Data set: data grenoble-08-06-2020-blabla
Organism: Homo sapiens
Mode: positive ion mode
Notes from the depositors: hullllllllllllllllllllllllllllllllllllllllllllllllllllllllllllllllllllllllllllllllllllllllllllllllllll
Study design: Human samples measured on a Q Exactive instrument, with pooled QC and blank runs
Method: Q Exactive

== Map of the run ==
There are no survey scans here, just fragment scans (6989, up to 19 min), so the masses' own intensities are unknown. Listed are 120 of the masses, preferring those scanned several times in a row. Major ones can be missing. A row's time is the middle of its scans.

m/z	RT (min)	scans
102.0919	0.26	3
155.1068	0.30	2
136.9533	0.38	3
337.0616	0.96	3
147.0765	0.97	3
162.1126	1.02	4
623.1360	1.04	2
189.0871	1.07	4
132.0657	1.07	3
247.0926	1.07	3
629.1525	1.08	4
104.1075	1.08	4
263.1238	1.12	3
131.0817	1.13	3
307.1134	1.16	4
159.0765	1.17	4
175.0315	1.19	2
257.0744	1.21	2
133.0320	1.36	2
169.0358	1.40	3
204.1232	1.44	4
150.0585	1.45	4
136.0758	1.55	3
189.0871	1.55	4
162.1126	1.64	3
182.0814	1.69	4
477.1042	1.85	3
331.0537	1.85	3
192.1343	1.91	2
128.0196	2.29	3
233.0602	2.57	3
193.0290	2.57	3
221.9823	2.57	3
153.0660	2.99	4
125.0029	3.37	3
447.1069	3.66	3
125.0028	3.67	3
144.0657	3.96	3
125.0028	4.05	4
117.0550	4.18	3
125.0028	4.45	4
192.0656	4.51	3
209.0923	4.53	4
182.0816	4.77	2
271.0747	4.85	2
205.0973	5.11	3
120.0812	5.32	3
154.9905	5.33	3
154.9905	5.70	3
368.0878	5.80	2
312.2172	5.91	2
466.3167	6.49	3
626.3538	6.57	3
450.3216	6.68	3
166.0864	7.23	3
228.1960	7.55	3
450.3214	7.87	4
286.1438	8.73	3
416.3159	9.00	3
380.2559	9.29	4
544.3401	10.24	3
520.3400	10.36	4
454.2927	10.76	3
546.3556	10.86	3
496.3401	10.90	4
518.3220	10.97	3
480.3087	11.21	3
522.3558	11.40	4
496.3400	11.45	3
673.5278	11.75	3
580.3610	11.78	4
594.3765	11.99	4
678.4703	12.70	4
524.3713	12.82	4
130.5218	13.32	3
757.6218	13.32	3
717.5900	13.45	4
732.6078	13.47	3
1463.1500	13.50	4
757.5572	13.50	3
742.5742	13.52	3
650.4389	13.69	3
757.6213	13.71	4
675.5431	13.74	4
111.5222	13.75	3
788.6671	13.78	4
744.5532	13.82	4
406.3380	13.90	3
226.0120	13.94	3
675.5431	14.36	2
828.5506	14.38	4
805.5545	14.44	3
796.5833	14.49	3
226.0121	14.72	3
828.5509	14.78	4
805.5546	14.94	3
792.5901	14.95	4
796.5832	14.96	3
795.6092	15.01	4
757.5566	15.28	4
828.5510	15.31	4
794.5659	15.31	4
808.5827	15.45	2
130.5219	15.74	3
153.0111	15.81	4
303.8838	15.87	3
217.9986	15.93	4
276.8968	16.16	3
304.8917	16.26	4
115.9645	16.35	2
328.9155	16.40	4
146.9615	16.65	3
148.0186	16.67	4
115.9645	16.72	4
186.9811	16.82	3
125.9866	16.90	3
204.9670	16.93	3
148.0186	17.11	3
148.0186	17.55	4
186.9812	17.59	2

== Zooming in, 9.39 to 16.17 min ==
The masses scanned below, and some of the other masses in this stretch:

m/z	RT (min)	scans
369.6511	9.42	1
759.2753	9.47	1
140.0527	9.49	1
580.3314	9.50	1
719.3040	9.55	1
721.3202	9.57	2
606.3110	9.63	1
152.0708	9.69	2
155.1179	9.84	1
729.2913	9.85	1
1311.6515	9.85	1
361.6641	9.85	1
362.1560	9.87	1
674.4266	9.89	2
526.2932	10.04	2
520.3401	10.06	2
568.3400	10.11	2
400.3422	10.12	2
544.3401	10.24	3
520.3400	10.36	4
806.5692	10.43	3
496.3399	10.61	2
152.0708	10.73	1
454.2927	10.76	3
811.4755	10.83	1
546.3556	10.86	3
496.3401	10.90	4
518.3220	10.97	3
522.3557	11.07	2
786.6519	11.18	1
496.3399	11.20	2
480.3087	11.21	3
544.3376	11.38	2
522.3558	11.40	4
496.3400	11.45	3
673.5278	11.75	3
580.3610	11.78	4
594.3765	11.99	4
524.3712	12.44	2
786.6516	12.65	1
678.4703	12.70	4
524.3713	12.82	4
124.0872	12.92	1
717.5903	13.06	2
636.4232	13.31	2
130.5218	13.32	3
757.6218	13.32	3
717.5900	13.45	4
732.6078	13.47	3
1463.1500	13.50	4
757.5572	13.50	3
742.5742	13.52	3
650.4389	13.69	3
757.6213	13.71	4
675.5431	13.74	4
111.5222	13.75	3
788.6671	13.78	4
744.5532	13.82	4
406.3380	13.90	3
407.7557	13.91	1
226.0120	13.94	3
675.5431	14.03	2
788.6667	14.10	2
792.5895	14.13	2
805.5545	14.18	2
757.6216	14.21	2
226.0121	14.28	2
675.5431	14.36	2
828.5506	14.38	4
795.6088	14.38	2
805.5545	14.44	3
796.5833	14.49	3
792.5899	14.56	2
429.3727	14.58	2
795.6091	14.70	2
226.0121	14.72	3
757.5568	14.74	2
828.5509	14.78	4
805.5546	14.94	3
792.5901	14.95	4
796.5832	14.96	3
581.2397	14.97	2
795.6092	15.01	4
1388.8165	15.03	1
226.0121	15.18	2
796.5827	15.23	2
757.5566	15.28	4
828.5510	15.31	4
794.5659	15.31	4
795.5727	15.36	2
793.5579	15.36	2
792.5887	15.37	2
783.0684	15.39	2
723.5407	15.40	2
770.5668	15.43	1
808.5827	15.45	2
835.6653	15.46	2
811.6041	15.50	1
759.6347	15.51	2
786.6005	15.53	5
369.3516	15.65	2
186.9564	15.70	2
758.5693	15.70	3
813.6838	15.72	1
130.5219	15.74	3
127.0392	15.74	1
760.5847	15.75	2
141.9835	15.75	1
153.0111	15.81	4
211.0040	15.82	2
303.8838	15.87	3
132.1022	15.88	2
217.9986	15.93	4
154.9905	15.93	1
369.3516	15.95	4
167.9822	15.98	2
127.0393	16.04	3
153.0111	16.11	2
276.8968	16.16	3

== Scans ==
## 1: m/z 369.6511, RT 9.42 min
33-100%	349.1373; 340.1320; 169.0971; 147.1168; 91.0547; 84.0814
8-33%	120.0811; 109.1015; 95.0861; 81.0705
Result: Low-mass fragments fit 120.0811 C8H10N+, 109.1015 C8H13+, 95.0861 C7H11+, 91.0547 C7H7+, 84.0814 C5H10N+, 81.0705 C6H9+. Often a marker: 120.0811 (phenylalanine immonium), 91.0547 (benzyl or tropylium), 84.0814 (lysine or pipecolate immonium); isomers are possible. No confident formula. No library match.

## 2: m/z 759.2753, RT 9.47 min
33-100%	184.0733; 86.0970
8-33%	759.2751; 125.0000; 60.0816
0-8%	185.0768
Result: Low-mass fragments fit 86.0970 C5H12N+, 60.0816 C3H10N+. No confident formula. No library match.

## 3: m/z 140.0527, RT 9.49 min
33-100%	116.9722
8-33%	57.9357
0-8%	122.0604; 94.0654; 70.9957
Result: Composition C7H10NS+; not identified further. Possibly formed in the source. Some main peaks are unassigned, so the spectrum may be mixed.

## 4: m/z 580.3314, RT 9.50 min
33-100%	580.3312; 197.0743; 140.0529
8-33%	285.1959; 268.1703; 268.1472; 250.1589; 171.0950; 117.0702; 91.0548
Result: Tentatively CC(C)c1nc(CN(C)C(=O)NC(C(=O)NC(Cc2ccccc2)CC(O)C(N)Cc2ccccc2)C(C)C)cs1 or a related isomer (C32H45N5O3S, [M+H]+). Estimated probability 0.53. Class: Carboxylic acids and derivatives.
Fragment ions: 91.0548: C7H7+ | 117.0702: C9H9+ | 140.0529: C7H10NS+ | 171.0950: C8H15N2S+ | 197.0743: C9H13N2OS+ | 250.1589: C10H24N3O2S+ | 268.1472: C18H20O2+• | 580.3312: C32H46N5O3S+ (precursor)
Possible structures for C32H45N5O3S [M+H]+ (probability): 0.40 CC(C)c1nc(CN(C)C(=O)NC(C(=O)NC(Cc2ccccc2)CC(O)C(N)Cc2ccccc2)C(C)C)cs1 | 0.16 CC(C)c1nc(CN(C)C(=O)NC(C(=O)NC(Cc2ccccc2)C(O)CC(N)Cc2ccccc2)C(C)C)cs1 | 0.44 something else

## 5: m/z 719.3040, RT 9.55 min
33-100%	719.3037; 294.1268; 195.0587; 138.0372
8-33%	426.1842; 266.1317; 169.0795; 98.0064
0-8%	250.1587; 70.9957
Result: Tentatively CC(C)C(NC(=O)N(C)Cc1csc(C2CC2)n1)C(=O)NC(Cc1ccccc1)CC(O)C(Cc1ccccc1)NC(=O)OCc1cncs1 or a related isomer (C37H46N6O5S2, [M+H]+). Estimated probability 0.52.
Fragment ions: 70.9957: C3H3S+ | 98.0064: C4H4NS+ | 138.0372: C7H8NS+ | 169.0795: C8H13N2S+ | 195.0587: C9H11N2OS+ | 250.1587: C10H24N3O2S+ | 719.3037: C37H47N6O5S2+ (precursor)
Possible structures for C37H46N6O5S2 [M+H]+ (probability): 0.31 CC(C)C(NC(=O)N(C)Cc1csc(C2CC2)n1)C(=O)NC(Cc1ccccc1)CC(O)C(Cc1ccccc1)NC(=O)OCc1cncs1 | 0.09 C=C(C)c1nc(CN(C)C(=O)NC(C(=O)NC(Cc2ccccc2)CC(O)C(Cc2ccccc2)NC(=O)OCc2cncs2)C(C)C)cs1 | 0.03 CC(C)C(NC(=O)N(C)Cc1csc(C2CC2)n1)C(=O)NC(Cc1ccccc1)C(O)CC(Cc1ccccc1)NC(=O)OCc1cncs1 | 0.57 something else

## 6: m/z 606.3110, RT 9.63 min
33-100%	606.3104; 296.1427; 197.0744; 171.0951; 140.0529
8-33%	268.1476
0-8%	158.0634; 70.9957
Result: Likely CC(C)c1nc(CN(C)C(=O)NC(C(=O)NC(Cc2ccccc2)CC2OC(=O)NC2Cc2ccccc2)C(C)C)cs1 (C33H43N5O4S, [M+H]+). Estimated probability 0.74. Class: Carboxylic acids and derivatives.
Fragment ions: 70.9957: C3H3S+ | 140.0529: C7H10NS+ (*Cc1csc(C(C)C)n1) | 158.0634: C7H12NOS+ | 171.0951: C8H15N2S+ (*N(C)Cc1csc(C(C)C)n1) | 197.0744: C9H13N2OS+ (*C(=O)N(C)Cc1csc(C(C)C)n1) | 268.1476: C18H20O2+• | 296.1427: C19H20O3+• | 606.3104: C33H44N5O4S+ (precursor)
Possible structures for C33H43N5O4S [M+H]+ (probability): 0.74 CC(C)c1nc(CN(C)C(=O)NC(C(=O)NC(Cc2ccccc2)CC2OC(=O)NC2Cc2ccccc2)C(C)C)cs1 | 0.26 something else

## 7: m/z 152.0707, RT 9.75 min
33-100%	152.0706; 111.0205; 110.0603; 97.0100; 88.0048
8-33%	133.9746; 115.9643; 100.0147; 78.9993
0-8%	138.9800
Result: Composition C8H10NO2+; not identified further. Some main peaks are unassigned, so the spectrum may be mixed.

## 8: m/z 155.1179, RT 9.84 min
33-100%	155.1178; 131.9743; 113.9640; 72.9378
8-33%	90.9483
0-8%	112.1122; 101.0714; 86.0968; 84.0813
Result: Low-mass fragments fit 101.0714 C4H9N2O+, 86.0968 C5H12N+. No confident formula. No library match.

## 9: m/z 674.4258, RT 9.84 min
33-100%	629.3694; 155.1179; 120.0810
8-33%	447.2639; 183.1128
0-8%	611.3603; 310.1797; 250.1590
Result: Neutral losses: C2H7N to 629.3694. Low-mass fragments fit 120.0810 C8H10N+. Often a marker: 120.0810 (phenylalanine immonium); isomers are possible. No confident formula. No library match.

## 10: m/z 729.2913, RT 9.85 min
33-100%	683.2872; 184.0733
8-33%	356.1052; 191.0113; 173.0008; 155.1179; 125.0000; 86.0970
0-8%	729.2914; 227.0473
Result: Neutral losses: CH2O2 to 683.2872. Low-mass fragments fit 86.0970 C5H12N+. No confident formula. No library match.

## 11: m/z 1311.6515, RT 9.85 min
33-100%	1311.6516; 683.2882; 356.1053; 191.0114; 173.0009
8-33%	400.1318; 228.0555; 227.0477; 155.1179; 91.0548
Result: Low-mass fragments fit 91.0548 C7H7+. Often a marker: 91.0548 (benzyl or tropylium); isomers are possible. No confident formula. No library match.

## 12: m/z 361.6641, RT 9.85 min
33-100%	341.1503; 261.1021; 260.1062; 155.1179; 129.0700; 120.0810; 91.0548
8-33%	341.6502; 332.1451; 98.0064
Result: Low-mass fragments fit 129.0700 C10H9+, 120.0810 C8H10N+, 91.0548 C7H7+. Often a marker: 120.0810 (phenylalanine immonium), 91.0548 (benzyl or tropylium); isomers are possible. No confident formula. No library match.

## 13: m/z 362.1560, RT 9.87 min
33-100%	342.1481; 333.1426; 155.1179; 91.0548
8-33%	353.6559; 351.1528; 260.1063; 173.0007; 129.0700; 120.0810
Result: Low-mass fragments fit 129.0700 C10H9+, 120.0810 C8H10N+, 91.0548 C7H7+. Often a marker: 120.0810 (phenylalanine immonium), 91.0548 (benzyl or tropylium); isomers are possible. No confident formula. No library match.

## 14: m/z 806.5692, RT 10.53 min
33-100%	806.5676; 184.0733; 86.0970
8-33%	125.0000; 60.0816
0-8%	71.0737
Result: Low-mass fragments fit 86.0970 C5H12N+, 60.0816 C3H10N+. No confident formula. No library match.

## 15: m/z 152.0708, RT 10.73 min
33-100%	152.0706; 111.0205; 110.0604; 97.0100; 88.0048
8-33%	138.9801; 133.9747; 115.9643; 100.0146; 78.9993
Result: Composition C8H10NO2+; not identified further. Some main peaks are unassigned, so the spectrum may be mixed.

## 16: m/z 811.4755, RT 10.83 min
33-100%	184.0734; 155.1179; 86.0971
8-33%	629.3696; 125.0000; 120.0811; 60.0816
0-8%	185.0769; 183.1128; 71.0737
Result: Low-mass fragments fit 120.0811 C8H10N+, 86.0971 C5H12N+. No confident formula. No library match.

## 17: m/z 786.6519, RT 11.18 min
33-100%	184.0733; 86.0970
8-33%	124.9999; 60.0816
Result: Low-mass fragments fit 86.0970 C5H12N+, 60.0816 C3H10N+. No confident formula. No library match.

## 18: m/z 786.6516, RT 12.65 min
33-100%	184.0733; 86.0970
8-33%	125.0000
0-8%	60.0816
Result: Low-mass fragments fit 86.0970 C5H12N+, 60.0816 C3H10N+. No confident formula. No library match.

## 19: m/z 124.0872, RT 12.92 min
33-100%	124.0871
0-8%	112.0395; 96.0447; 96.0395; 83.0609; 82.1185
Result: Tentative composition C6H10N3+. The call may need more than this one scan.

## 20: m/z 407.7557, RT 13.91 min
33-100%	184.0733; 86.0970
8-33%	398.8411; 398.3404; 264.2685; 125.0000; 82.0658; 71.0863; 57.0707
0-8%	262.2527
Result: Low-mass fragments fit 86.0970 C5H12N+, 82.0658 C5H8N+, 71.0863 C5H11+. No confident formula. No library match.

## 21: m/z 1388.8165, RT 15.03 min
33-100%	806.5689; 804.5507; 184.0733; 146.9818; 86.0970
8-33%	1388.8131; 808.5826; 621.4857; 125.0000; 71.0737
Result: Low-mass fragments fit 86.0970 C5H12N+. No confident formula. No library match.

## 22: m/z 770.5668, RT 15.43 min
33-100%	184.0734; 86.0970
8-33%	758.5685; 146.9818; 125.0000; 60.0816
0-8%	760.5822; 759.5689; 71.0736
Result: Tentative composition C43H81NO8P+.
Fragment ions: 60.0816: C3H10N+ | 86.0970: C5H12N+ | 125.0000: C2H6O4P+ | 184.0734: C5H15NO4P+

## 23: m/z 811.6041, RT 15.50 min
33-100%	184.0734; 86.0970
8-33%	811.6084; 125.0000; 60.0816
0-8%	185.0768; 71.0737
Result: Probably PC 38:4, C46H84NO8P, as [M+H]+. The selected precursor is its M+1 isotope peak. Estimated probability 0.83.

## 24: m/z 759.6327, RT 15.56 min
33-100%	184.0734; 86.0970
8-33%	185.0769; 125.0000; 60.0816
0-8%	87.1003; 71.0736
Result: Low-mass fragments fit 86.0970 C5H12N+, 60.0816 C3H10N+. No confident formula. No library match.

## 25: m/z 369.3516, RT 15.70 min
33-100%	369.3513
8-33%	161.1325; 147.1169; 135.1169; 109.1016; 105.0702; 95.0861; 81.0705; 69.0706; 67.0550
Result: Composition C27H45+; not identified further. Estimated probability 1.00. Class: Steroids and steroid derivatives.
Fragment ions: 67.0550: C5H7+ | 69.0706: C5H9+ | 81.0705: C6H9+ | 95.0861: C7H11+ | 105.0702: C8H9+ | 109.1016: C8H13+ | 135.1169: C10H15+ | 147.1169: C11H15+ | 161.1325: C12H17+ | 369.3513: C27H45+ (precursor)
Possible structures (probability): 0.18 Cholestan-3-One, CC(C)CCCC(C)C1CCC2C3CCC4CC(=O)CCC4(C)C3CCC12C as [M+H-H2O]+ | 0.07 5-beta-cholestan-3-beta,6-beta-diol, CC(C)CCCC(C)C1CCC2C3CC(O)C4CC(O)CCC4(C)C3CCC12C as [M+H-2H2O]+ | 0.06 5beta-cholestane-3alpha,7alpha-diol, CC(C)CCCC(C)C1CCC2C3C(O)CC4CC(O)CCC4(C)C3CCC12C as [M+H-2H2O]+ | 0.06 5alpha-Hydroxycholesterol, CC(C)CCCC(C)C1CCC2C3CCC4(O)CC(O)CCC4(C)C3CCC12C as [M+H-2H2O]+ | 0.05 CC(C)CCCC(C)C1CCC2C3CCC4CC(O)CC(O)C4(C)C3CCC12C as [M+H-2H2O]+ | 0.58 something else

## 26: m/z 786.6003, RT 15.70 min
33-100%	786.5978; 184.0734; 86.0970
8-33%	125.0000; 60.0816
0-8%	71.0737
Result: Lipid: PC 36:2 (C44H84NO8P, [M+H]+).
Fragment ions: 60.0816: C3H10N+ | 86.0970: C5H12N+ | 125.0000: C2H6O4P+ | 184.0734: C5H15NO4P+ | 786.5978: C44H85NO8P+ (precursor)

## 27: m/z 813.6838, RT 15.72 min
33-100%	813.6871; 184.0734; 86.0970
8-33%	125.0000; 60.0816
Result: Level 3: SM 42:2;O2 | C47H93N2O6P | [M+H]+.
Fragment ions: 60.0816: C3H10N+ | 86.0970: C5H12N+ | 125.0000: C2H6O4P+ | 184.0734: C5H15NO4P+ | 813.6871: C47H94N2O6P+ (precursor)

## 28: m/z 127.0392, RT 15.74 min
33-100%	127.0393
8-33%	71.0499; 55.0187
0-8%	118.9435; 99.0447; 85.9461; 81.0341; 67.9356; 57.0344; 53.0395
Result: Composition C6H7O3+; not identified further. Estimated probability 0.99.
Fragment ions: 53.0395: C4H5+ loss of C2H2O3 | 55.0187: C3H3O+ loss of C3H4O2 | 57.0344: C3H5O+ loss of C3H2O2 | 71.0499: C4H7O+ loss of C2O2 | 81.0341: C5H5O+ loss of CH2O2 | 99.0447: C5H7O2+ loss of CO | 127.0393: C6H7O3+ (precursor)

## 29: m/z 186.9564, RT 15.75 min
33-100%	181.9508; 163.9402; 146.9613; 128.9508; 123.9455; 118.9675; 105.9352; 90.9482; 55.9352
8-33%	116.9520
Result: Reads as inorganic or metal-containing ion. Estimated probability 0.80.

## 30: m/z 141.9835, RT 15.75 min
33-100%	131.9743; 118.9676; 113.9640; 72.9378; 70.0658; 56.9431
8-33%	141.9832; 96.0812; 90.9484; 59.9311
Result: Probably not a sample metabolite as such: chromium adduct ion, CrC2H6N2O2+. Estimated probability 0.71.

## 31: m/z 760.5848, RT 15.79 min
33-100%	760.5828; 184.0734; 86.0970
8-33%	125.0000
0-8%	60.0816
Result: phosphatidylcholine; PC 34:1; C42H82NO8P; [M+H]+.
Fragment ions: 60.0816: C3H10N+ | 86.0970: C5H12N+ | 125.0000: C2H6O4P+ | 184.0734: C5H15NO4P+ | 760.5828: C42H83NO8P+ (precursor)

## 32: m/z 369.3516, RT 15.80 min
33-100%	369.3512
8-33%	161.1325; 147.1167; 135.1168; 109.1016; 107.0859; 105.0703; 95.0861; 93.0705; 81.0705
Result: Composition C27H45+; not identified further. Estimated probability 1.00. Class: Steroids and steroid derivatives.
Fragment ions: 81.0705: C6H9+ | 93.0705: C7H9+ | 95.0861: C7H11+ | 105.0703: C8H9+ | 107.0859: C8H11+ | 109.1016: C8H13+ | 135.1168: C10H15+ | 147.1167: C11H15+ | 161.1325: C12H17+ | 369.3512: C27H45+ (precursor)
Possible structures (probability): 0.18 Cholestan-3-One, CC(C)CCCC(C)C1CCC2C3CCC4CC(=O)CCC4(C)C3CCC12C as [M+H-H2O]+ | 0.07 5-beta-cholestan-3-beta,6-beta-diol, CC(C)CCCC(C)C1CCC2C3CC(O)C4CC(O)CCC4(C)C3CCC12C as [M+H-2H2O]+ | 0.06 5beta-cholestane-3alpha,7alpha-diol, CC(C)CCCC(C)C1CCC2C3C(O)CC4CC(O)CCC4(C)C3CCC12C as [M+H-2H2O]+ | 0.06 5alpha-Hydroxycholesterol, CC(C)CCCC(C)C1CCC2C3CCC4(O)CC(O)CCC4(C)C3CCC12C as [M+H-2H2O]+ | 0.05 CC(C)CCCC(C)C1CCC2C3CCC4CC(O)CC(O)C4(C)C3CCC12C as [M+H-2H2O]+ | 0.58 something else

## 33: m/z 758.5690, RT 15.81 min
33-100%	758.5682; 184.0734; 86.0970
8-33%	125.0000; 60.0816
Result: Lipid: PC 34:2 (C42H80NO8P, [M+H]+).
Fragment ions: 60.0816: C3H10N+ | 86.0970: C5H12N+ | 125.0000: C2H6O4P+ | 184.0734: C5H15NO4P+ | 758.5682: C42H81NO8P+ (precursor)

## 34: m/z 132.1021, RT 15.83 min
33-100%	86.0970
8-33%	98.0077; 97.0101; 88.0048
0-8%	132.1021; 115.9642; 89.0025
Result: Ion C6H14NO2+, likely [M+H]+ of C6H13NO2; structure open. Estimated probability 1.00.
Fragment ions: 86.0970: C5H12N+ loss of CH2O2 | 132.1021: C6H14NO2+ (precursor)
Possible structures for C6H13NO2 [M+H]+ (probability): 0.13 Leucine, CC(C)CC(N)C(=O)O | 0.06 Isoleucine, CCC(C)C(N)C(=O)O | 0.04 Norleucine, CCCCC(N)C(=O)O | 0.77 something else

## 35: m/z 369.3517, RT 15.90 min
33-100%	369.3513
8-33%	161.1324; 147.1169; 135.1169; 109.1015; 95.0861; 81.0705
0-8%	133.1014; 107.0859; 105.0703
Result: Composition C27H45+; not identified further. Estimated probability 1.00.
Fragment ions: 81.0705: C6H9+ | 95.0861: C7H11+ | 105.0703: C8H9+ | 107.0859: C8H11+ | 109.1015: C8H13+ | 133.1014: C10H13+ | 135.1169: C10H15+ | 147.1169: C11H15+ | 161.1324: C12H17+ | 369.3513: C27H45+ (precursor)
Possible structures (probability): 0.18 Cholestan-3-One, CC(C)CCCC(C)C1CCC2C3CCC4CC(=O)CCC4(C)C3CCC12C as [M+H-H2O]+ | 0.07 5-beta-cholestan-3-beta,6-beta-diol, CC(C)CCCC(C)C1CCC2C3CC(O)C4CC(O)CCC4(C)C3CCC12C as [M+H-2H2O]+ | 0.06 5beta-cholestane-3alpha,7alpha-diol, CC(C)CCCC(C)C1CCC2C3C(O)CC4CC(O)CCC4(C)C3CCC12C as [M+H-2H2O]+ | 0.06 5alpha-Hydroxycholesterol, CC(C)CCCC(C)C1CCC2C3CCC4(O)CC(O)CCC4(C)C3CCC12C as [M+H-2H2O]+ | 0.05 CC(C)CCCC(C)C1CCC2C3CCC4CC(O)CC(O)C4(C)C3CCC12C as [M+H-2H2O]+ | 0.58 something else

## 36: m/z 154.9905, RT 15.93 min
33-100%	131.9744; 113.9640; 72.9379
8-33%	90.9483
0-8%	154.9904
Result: Reads as inorganic or metal-containing ion. Estimated probability 0.80.

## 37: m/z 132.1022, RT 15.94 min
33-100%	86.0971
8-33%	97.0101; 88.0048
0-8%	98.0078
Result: Ion C6H14NO2+, likely [M+H]+ of C6H13NO2; structure open. Estimated probability 0.99.
Fragment ions: 86.0971: C5H12N+ loss of CH2O2
Possible structures for C6H13NO2 [M+H]+ (probability): 0.13 Leucine, CC(C)CC(N)C(=O)O | 0.06 Isoleucine, CCC(C)C(N)C(=O)O | 0.04 Norleucine, CCCCC(N)C(=O)O | 0.77 something else

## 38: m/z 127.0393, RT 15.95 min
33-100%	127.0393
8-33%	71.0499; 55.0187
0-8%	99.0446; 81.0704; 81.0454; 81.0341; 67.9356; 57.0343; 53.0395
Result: Composition C6H7O3+; not identified further. Estimated probability 0.99.
Fragment ions: 53.0395: C4H5+ loss of C2H2O3 | 55.0187: C3H3O+ loss of C3H4O2 | 57.0343: C3H5O+ loss of C3H2O2 | 71.0499: C4H7O+ loss of C2O2 | 81.0341: C5H5O+ loss of CH2O2 | 99.0446: C5H7O2+ loss of CO | 127.0393: C6H7O3+ (precursor)

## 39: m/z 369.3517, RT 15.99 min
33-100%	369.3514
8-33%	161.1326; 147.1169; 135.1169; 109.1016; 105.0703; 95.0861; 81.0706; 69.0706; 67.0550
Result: Composition C27H45+; not identified further. Estimated probability 1.00.
Fragment ions: 67.0550: C5H7+ | 69.0706: C5H9+ | 81.0706: C6H9+ | 95.0861: C7H11+ | 105.0703: C8H9+ | 109.1016: C8H13+ | 135.1169: C10H15+ | 147.1169: C11H15+ | 161.1326: C12H17+ | 369.3514: C27H45+ (precursor)

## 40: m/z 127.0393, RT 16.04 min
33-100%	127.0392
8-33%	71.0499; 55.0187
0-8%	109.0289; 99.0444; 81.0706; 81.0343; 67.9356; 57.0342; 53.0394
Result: Composition C6H7O3+; not identified further. Estimated probability 0.99.
Fragment ions: 53.0394: C4H5+ loss of C2H2O3 | 55.0187: C3H3O+ loss of C3H4O2 | 57.0342: C3H5O+ loss of C3H2O2 | 71.0499: C4H7O+ loss of C2O2 | 81.0343: C5H5O+ loss of CH2O2 | 99.0444: C5H7O2+ loss of CO | 109.0289: C6H5O2+ loss of H2O | 127.0392: C6H7O3+ (precursor)

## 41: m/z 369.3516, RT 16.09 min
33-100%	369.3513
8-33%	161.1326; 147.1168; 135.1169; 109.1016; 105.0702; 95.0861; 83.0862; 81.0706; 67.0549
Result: Composition C27H45+; not identified further. Estimated probability 1.00. Class: Steroids and steroid derivatives.
Fragment ions: 67.0549: C5H7+ | 81.0706: C6H9+ | 83.0862: C6H11+ | 95.0861: C7H11+ | 105.0702: C8H9+ | 109.1016: C8H13+ | 135.1169: C10H15+ | 147.1168: C11H15+ | 161.1326: C12H17+ | 369.3513: C27H45+ (precursor)
Possible structures (probability): 0.18 Cholestan-3-One, CC(C)CCCC(C)C1CCC2C3CCC4CC(=O)CCC4(C)C3CCC12C as [M+H-H2O]+ | 0.07 5-beta-cholestan-3-beta,6-beta-diol, CC(C)CCCC(C)C1CCC2C3CC(O)C4CC(O)CCC4(C)C3CCC12C as [M+H-2H2O]+ | 0.06 5beta-cholestane-3alpha,7alpha-diol, CC(C)CCCC(C)C1CCC2C3C(O)CC4CC(O)CCC4(C)C3CCC12C as [M+H-2H2O]+ | 0.06 5alpha-Hydroxycholesterol, CC(C)CCCC(C)C1CCC2C3CCC4(O)CC(O)CCC4(C)C3CCC12C as [M+H-2H2O]+ | 0.05 CC(C)CCCC(C)C1CCC2C3CCC4CC(O)CC(O)C4(C)C3CCC12C as [M+H-2H2O]+ | 0.58 something else

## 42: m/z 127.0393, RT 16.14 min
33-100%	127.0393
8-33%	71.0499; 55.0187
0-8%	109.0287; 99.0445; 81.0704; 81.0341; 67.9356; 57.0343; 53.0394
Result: Composition C6H7O3+; not identified further. Estimated probability 1.00.
Fragment ions: 53.0394: C4H5+ loss of C2H2O3 | 55.0187: C3H3O+ loss of C3H4O2 | 57.0343: C3H5O+ loss of C3H2O2 | 71.0499: C4H7O+ loss of C2O2 | 81.0341: C5H5O+ loss of CH2O2 | 99.0445: C5H7O2+ loss of CO | 109.0287: C6H5O2+ loss of H2O | 127.0393: C6H7O3+ (precursor)

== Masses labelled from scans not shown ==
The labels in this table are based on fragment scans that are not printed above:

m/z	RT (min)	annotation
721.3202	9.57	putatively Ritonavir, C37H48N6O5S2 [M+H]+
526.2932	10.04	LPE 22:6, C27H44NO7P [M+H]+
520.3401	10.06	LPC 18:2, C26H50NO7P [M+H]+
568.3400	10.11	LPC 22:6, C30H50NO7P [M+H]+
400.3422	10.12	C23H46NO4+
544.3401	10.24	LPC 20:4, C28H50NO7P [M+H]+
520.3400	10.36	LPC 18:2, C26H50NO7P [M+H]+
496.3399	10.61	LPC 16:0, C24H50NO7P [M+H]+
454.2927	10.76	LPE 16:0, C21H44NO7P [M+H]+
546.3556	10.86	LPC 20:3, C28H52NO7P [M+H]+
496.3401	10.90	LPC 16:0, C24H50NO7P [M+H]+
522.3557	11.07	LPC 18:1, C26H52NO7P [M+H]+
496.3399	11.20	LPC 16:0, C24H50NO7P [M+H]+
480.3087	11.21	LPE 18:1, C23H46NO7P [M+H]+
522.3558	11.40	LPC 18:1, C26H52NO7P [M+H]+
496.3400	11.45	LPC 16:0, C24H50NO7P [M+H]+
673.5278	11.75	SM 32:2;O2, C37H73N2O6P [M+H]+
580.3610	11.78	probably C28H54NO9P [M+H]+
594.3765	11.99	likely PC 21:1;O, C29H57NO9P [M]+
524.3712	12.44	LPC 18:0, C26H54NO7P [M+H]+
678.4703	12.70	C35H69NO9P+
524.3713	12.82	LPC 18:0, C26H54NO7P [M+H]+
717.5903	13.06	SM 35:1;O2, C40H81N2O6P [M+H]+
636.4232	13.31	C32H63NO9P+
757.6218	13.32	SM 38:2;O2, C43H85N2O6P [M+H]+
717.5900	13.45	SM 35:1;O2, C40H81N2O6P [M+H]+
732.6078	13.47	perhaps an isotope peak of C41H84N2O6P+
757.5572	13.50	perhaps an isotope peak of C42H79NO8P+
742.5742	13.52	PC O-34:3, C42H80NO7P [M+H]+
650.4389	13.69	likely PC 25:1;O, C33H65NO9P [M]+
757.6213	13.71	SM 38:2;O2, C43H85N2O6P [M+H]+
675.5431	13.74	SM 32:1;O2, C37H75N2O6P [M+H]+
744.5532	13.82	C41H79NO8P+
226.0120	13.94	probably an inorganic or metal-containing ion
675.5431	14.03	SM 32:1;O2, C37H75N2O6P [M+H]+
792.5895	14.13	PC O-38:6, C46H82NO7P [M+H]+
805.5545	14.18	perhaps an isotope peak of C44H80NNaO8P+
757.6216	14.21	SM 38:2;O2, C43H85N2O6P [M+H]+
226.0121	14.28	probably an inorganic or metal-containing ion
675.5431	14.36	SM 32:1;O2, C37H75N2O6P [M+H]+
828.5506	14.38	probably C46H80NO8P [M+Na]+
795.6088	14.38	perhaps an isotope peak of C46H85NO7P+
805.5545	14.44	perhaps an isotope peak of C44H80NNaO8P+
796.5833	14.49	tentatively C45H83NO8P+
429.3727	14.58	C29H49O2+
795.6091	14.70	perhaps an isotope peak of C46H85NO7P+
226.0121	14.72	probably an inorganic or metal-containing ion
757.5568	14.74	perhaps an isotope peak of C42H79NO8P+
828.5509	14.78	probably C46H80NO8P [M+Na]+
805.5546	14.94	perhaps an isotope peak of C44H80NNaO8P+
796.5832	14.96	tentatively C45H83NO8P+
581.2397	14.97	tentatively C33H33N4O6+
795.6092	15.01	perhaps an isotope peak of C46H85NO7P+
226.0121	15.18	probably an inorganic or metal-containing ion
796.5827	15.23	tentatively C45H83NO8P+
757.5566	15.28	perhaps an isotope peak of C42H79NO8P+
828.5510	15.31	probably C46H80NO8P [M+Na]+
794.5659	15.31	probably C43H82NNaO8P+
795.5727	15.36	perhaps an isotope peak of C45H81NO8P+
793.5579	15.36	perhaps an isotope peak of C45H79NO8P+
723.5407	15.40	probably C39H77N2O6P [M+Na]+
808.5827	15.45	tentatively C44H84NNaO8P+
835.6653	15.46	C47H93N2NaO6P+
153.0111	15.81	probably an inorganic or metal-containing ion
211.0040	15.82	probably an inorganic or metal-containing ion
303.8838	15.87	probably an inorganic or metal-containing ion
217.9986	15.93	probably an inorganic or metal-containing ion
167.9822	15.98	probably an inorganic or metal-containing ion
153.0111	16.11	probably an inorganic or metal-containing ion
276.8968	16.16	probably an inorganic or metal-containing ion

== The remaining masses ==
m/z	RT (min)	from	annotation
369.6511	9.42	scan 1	unknown
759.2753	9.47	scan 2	unknown
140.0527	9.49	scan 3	probably C7H10NS+ (the spectrum may be mixed)
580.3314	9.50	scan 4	tentatively CC(C)c1nc(CN(C)C(=O)NC(C(=O)NC(Cc2ccccc2)CC(O)C(N)Cc2ccccc2)C(C)C)cs1 or an isomer, C32H45N5O3S [M+H]+
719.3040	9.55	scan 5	tentatively CC(C)C(NC(=O)N(C)Cc1csc(C2CC2)n1)C(=O)NC(Cc1ccccc1)CC(O)C(Cc1ccccc1)NC(=O)OCc1cncs1 or an isomer, C37H46N6O5S2 [M+H]+
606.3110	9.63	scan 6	likely CC(C)c1nc(CN(C)C(=O)NC(C(=O)NC(Cc2ccccc2)CC2OC(=O)NC2Cc2ccccc2)C(C)C)cs1, C33H43N5O4S [M+H]+
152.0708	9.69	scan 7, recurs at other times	probably C8H10NO2+ (the spectrum may be mixed) (perhaps background, or a peak's tail)
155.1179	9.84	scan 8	unknown
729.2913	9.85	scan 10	unknown
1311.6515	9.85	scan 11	unknown
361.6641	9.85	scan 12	unknown
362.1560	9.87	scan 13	unknown
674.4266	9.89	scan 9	unknown
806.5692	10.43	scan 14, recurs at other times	unknown (perhaps background, or a peak's tail)
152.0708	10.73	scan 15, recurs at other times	probably C8H10NO2+ (the spectrum may be mixed) (perhaps background, or a peak's tail)
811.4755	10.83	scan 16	unknown
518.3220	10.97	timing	probably [M+Na]+ of the molecule that gives 496.3401 (LPC 16:0)
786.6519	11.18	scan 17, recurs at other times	unknown (perhaps background, or a peak's tail)
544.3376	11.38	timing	probably [M+Na]+ of the molecule that gives 522.3558 (LPC 18:1)
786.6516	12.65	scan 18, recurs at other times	unknown (perhaps background, or a peak's tail)
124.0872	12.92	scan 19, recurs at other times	tentatively C6H10N3+ (perhaps background, or a peak's tail)
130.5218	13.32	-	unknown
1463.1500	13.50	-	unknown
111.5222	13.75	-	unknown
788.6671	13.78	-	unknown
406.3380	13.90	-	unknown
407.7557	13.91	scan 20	unknown
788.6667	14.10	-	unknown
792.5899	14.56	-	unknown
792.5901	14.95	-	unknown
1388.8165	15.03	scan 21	unknown
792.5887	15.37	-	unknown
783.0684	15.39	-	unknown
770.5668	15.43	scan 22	tentatively C43H81NO8P+
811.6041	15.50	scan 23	perhaps an isotope peak of C46H85NO8P+
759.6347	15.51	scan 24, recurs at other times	unknown (perhaps background, or a peak's tail)
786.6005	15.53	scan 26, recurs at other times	PC 36:2, C44H84NO8P [M+H]+ (perhaps background, or a peak's tail)
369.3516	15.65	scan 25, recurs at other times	C27H45+ (perhaps background, or a peak's tail)
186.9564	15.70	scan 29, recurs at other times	probably an inorganic or metal-containing ion (perhaps background, or a peak's tail)
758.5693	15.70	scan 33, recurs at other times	PC 34:2, C42H80NO8P [M+H]+ (perhaps background, or a peak's tail)
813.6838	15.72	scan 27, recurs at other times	SM 42:2;O2, C47H93N2O6P [M+H]+ (perhaps background, or a peak's tail)
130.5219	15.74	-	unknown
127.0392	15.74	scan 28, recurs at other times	C6H7O3+ (perhaps background, or a peak's tail)
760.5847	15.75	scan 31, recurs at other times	PC 34:1, C42H82NO8P [M+H]+ (perhaps background, or a peak's tail)
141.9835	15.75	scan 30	probably a chromium adduct ion
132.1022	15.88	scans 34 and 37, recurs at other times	probably C6H13NO2 [M+H]+ (perhaps background, or a peak's tail)
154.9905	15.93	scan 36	probably an inorganic or metal-containing ion
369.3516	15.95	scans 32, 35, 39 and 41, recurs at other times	C27H45+ (perhaps background, or a peak's tail)
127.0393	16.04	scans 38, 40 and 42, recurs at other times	C6H7O3+ (perhaps background, or a peak's tail)

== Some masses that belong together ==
- At 10.90 min, 2 masses probably come from one molecule, LPC 16:0 (C24H50NO7P): 496.3401 [M+H]+ and 518.3220 [M+Na]+.
- At 11.40 min, 2 masses probably come from one molecule, LPC 18:1 (C26H52NO7P): 522.3558 [M+H]+ and 544.3376 [M+Na]+.